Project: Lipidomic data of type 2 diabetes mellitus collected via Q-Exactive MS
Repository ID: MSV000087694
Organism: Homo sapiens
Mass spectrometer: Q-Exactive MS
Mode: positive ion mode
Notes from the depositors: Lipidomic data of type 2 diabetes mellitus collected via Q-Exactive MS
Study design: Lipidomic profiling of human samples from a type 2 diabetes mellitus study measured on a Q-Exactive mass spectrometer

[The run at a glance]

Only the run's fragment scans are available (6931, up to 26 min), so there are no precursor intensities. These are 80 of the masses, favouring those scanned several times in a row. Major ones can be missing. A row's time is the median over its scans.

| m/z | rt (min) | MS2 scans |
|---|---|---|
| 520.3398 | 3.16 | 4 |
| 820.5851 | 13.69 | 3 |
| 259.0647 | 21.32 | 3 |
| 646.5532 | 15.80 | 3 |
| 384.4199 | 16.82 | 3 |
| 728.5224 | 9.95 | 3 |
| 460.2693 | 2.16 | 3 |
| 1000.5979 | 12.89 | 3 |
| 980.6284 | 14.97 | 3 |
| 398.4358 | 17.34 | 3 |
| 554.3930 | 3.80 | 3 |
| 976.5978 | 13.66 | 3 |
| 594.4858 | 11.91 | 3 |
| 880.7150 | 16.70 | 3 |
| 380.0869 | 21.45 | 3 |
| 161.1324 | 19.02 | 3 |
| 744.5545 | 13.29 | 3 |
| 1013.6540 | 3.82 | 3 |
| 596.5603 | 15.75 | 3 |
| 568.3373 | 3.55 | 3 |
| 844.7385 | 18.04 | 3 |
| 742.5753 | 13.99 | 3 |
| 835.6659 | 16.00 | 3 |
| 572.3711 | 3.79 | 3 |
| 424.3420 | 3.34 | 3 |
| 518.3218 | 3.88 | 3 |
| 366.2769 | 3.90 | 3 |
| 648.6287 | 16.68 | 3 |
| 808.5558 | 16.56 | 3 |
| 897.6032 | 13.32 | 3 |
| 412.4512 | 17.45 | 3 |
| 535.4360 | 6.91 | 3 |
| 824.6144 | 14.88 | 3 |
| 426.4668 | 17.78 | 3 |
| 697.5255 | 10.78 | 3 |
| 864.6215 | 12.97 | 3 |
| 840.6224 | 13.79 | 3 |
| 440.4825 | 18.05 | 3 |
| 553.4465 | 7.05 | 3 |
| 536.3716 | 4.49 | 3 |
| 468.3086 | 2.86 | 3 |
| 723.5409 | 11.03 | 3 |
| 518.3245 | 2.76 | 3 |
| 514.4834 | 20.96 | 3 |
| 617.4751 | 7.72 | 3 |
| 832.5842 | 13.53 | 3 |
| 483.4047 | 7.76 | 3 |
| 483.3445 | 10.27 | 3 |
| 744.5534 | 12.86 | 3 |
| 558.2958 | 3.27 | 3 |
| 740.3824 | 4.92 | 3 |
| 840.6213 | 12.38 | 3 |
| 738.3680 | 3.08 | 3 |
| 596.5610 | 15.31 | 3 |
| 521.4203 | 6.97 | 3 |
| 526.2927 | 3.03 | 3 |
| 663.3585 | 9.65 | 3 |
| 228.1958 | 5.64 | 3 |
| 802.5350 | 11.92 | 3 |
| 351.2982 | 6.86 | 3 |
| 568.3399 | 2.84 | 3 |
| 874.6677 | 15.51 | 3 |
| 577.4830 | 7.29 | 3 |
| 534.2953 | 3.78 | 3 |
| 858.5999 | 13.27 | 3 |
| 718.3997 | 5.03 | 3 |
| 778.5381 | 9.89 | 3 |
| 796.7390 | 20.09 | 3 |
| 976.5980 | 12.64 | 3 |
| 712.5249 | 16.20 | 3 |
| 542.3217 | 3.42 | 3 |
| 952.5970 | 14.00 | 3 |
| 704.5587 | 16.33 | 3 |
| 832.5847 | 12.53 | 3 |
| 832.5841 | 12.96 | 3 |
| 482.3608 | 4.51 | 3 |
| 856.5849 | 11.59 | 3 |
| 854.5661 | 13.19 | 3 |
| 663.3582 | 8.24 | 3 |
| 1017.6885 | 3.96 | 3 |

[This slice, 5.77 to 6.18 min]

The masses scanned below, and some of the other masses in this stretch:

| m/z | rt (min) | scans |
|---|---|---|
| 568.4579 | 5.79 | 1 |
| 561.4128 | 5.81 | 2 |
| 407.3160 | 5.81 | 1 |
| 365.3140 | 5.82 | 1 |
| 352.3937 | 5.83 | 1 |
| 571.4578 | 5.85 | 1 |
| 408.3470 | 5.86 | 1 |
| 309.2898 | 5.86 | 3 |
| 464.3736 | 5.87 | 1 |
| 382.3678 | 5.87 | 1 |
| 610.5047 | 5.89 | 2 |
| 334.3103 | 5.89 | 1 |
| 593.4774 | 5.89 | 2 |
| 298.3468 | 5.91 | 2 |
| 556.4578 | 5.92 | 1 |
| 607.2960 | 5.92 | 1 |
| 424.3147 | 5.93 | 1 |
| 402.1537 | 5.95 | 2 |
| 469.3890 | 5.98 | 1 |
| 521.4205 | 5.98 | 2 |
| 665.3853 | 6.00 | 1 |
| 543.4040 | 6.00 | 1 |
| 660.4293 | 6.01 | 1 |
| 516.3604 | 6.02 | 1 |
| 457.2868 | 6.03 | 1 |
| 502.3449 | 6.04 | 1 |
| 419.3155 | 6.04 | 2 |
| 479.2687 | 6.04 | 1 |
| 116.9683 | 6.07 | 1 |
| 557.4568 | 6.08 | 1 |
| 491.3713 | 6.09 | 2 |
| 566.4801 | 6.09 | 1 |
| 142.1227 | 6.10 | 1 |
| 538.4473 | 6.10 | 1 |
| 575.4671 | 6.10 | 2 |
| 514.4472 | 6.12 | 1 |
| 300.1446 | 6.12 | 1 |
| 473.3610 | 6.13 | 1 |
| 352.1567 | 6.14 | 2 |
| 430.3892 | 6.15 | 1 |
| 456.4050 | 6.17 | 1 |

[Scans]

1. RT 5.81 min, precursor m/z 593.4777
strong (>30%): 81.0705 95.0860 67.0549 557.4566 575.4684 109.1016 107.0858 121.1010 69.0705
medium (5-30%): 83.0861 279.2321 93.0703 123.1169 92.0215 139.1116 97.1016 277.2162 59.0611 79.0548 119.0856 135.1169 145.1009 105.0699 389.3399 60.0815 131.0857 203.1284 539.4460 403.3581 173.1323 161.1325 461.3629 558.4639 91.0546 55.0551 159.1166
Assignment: Fragment formulas: 575.4684 C36H63O5+, 557.4566 C36H61O4+, 109.1016 C8H13+, 95.0860 C7H11+, 81.0705 C6H9+, 67.0549 C5H7+. Ion formula probably C36H65O6+.

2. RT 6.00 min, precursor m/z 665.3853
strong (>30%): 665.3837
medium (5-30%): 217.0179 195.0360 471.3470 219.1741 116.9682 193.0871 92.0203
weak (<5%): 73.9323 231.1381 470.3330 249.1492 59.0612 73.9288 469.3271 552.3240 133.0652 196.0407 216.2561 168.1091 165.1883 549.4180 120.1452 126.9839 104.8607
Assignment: Tentatively Antioxidant 1035, CC(C)(C)c1cc(CCC(=O)OCCSCCOC(=O)CCc2cc(C(C)(C)C)c(O)c(C(C)(C)C)c2)cc(C(C)(C)C)c1O (C38H58O6S, [M+Na]+). Likely class: Benzene and substituted derivatives. Another ion of the same compound would help confirm this.

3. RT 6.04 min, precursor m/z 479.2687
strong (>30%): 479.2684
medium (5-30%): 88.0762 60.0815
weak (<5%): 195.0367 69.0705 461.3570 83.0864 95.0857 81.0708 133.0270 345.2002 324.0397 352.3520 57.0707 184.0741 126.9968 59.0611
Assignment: Ion formula probably C28H41NaO3P+. Another ion of the same compound would help confirm this.

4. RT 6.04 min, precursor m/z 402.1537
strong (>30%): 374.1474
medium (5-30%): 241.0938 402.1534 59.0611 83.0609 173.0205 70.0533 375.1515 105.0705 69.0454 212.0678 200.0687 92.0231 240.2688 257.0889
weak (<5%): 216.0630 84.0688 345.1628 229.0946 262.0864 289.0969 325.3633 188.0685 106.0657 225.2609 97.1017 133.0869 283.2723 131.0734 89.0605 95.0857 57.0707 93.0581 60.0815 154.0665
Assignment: Low-mass fragments fit 105.0705 C8H9+, 83.0609 C4H7N2+, 69.0454 C3H5N2+.

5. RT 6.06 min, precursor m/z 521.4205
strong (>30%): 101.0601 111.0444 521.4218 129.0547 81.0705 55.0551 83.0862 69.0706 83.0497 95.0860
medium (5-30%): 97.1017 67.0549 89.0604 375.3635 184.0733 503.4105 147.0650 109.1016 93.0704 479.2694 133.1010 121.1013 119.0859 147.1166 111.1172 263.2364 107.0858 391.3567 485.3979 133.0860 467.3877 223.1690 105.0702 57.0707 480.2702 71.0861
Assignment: Ion formula probably C32H57O5+. Another ion of the same compound would help confirm this.

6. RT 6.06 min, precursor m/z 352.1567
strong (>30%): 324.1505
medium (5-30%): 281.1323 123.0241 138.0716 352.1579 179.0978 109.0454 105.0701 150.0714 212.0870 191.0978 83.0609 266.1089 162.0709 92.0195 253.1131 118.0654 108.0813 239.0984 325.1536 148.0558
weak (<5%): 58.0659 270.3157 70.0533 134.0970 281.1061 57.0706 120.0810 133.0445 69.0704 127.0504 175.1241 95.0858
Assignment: Low-mass fragments fit 118.0654 C8H8N+, 108.0813 C7H10N+, 105.0701 C8H9+, 83.0609 C4H7N2+.

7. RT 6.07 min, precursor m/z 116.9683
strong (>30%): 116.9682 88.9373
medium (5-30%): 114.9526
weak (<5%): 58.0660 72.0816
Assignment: Likely inorganic or metal-containing ion.

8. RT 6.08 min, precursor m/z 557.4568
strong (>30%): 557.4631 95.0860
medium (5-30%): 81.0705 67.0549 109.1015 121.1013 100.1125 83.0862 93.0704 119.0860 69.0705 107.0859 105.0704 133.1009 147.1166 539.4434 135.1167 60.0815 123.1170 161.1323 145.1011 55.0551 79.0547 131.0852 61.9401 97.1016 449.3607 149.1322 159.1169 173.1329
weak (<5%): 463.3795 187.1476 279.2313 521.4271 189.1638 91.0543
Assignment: Low-mass fragments fit 121.1013 C9H13+, 109.1015 C8H13+, 95.0860 C7H11+, 81.0705 C6H9+, 67.0549 C5H7+.

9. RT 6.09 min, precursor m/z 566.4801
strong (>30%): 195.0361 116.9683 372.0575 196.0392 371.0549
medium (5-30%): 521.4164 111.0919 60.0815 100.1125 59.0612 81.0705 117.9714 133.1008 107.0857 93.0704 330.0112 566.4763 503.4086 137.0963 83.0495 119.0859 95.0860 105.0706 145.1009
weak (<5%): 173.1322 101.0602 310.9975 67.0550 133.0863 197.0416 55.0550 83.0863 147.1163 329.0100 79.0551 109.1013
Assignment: Low-mass fragments fit 111.0919 C6H11N2+, 107.0857 C8H11+, 100.1125 C6H14N+, 81.0705 C6H9+, 60.0815 C3H10N+.

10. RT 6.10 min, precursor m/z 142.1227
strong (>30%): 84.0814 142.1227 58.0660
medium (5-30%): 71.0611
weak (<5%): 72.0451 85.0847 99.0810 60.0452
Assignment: Assigned product ions: 84.0814 C5H10N+, 72.0451 C3H6NO+, 58.0660 C3H8N+. C8H16NO+; most likely C8H15NO as [M+H]+. No structure assigned.

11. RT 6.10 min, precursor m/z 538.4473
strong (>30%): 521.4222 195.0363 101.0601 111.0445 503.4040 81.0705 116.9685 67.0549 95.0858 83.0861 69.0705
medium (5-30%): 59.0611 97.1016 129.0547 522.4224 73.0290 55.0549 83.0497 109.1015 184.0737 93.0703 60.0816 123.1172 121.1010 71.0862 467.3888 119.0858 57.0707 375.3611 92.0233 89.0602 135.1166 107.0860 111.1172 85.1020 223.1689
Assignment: Losses from the precursor: NH3 to 521.4222. Low-mass fragments fit 111.0445 C6H7O2+, 101.0601 C5H9O2+, 95.0858 C7H11+, 81.0705 C6H9+, 67.0549 C5H7+.

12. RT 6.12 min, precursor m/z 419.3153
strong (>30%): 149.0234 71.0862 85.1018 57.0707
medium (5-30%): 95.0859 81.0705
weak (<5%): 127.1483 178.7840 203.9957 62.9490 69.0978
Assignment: Fragment formulas: 149.0234 C8H5O3+, 71.0862 C5H11+. C26H43O4+; most likely C26H42O4 as [M+H]+. No structure assigned.

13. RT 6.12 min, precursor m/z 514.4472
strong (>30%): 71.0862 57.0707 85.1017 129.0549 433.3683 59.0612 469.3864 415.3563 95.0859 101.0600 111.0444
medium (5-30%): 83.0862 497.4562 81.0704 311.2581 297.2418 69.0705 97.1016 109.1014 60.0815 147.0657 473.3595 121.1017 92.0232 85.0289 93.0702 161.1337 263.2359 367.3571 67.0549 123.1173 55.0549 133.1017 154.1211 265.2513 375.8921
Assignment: Low-mass fragments fit 129.0549 C6H9O3+, 101.0600 C5H9O2+, 95.0859 C7H11+, 85.1017 C6H13+, 71.0862 C5H11+.

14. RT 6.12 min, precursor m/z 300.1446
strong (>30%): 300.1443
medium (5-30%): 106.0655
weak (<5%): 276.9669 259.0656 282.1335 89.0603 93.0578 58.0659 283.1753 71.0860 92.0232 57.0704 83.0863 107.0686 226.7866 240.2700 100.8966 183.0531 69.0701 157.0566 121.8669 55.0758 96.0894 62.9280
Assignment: Candidate ion formulas, none certain: C14H22NO6+, score 0.87. If right, neutral C14H21NO6, [M+H]+. Assuming C14H22NO6+: assigned product ions: 282.1335 C14H20NO5+, 106.0655 C7H8N+, 89.0603 C4H9O2+.

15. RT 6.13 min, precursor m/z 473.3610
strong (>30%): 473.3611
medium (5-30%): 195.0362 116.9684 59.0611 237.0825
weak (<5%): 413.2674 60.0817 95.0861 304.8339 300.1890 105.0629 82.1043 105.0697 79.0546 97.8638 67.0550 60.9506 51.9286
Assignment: Low-mass fragments fit 105.0697 C8H9+, 95.0861 C7H11+, 79.0546 C6H7+, 67.0550 C5H7+, 59.0611 C2H7N2+.

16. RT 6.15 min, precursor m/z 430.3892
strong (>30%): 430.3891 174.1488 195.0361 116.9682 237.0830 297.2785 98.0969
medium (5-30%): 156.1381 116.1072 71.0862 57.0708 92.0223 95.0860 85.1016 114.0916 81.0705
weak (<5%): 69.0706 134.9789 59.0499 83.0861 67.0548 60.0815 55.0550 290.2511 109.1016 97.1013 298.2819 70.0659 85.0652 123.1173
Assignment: Fragments: 174.1488 C9H20NO2+, 156.1381 C9H18NO+, 116.1072 C6H14NO+, 98.0969 C6H12N+, 71.0862 C5H11+, 57.0708 C4H9+. C25H52NO4+; most likely C25H51NO4 as [M+H]+. No structure assigned.

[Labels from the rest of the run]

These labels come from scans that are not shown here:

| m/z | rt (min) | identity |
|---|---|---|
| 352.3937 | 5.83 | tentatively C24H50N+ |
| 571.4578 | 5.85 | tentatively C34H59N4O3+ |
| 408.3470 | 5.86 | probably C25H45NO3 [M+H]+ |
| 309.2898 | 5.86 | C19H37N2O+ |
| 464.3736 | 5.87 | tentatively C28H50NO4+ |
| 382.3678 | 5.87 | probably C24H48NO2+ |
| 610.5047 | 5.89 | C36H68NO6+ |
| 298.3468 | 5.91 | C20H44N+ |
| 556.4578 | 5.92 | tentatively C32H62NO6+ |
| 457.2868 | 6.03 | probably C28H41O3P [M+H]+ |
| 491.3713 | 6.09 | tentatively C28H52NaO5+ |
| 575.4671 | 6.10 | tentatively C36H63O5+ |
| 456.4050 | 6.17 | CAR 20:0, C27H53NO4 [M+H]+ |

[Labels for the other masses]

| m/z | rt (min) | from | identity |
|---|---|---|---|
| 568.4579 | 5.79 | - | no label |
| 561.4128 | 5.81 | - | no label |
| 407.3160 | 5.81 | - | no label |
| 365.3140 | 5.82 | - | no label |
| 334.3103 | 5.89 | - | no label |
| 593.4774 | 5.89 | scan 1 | tentatively C36H65O6+ |
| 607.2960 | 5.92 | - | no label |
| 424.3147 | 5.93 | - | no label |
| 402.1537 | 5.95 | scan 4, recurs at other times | no label (perhaps background, or a peak's tail) |
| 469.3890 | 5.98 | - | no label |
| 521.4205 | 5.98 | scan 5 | tentatively C32H57O5+ |
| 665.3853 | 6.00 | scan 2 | tentatively Antioxidant 1035, C38H58O6S [M+Na]+, usually a lab contaminant |
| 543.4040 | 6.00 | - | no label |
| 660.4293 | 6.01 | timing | probably [M+NH4]+ of the molecule that gives 665.3853 (tentatively Antioxidant 1035), usually a lab contaminant |
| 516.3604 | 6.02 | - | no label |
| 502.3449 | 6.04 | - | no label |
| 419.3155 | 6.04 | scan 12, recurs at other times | probably C26H42O4 [M+H]+ (perhaps background, or a peak's tail) |
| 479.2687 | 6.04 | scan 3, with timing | probably [M+Na]+ of the molecule that gives 457.2868 (C28H41O3P) |
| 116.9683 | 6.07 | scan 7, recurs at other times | probably an inorganic or metal-containing ion (perhaps background, or a peak's tail) |
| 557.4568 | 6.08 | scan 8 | no label |
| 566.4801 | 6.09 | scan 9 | no label |
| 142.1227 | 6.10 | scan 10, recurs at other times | probably C8H15NO [M+H]+ (perhaps background, or a peak's tail) |
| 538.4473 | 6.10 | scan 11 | no label |
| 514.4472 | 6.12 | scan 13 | no label |
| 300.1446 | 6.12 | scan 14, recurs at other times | no label (perhaps background, or a peak's tail) |
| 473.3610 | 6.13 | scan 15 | no label |
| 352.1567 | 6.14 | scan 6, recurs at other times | no label (perhaps background, or a peak's tail) |
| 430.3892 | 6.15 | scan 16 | probably C25H51NO4 [M+H]+ |

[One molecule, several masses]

- At 6.00 min, 2 masses probably come from one molecule, tentatively Antioxidant 1035 (C38H58O6S), usually a lab contaminant: 665.3853 [M+Na]+ and 660.4293 [M+NH4]+.
- At 6.03 min, 2 masses probably come from one molecule, C28H41O3P: 457.2868 [M+H]+ and 479.2687 [M+Na]+.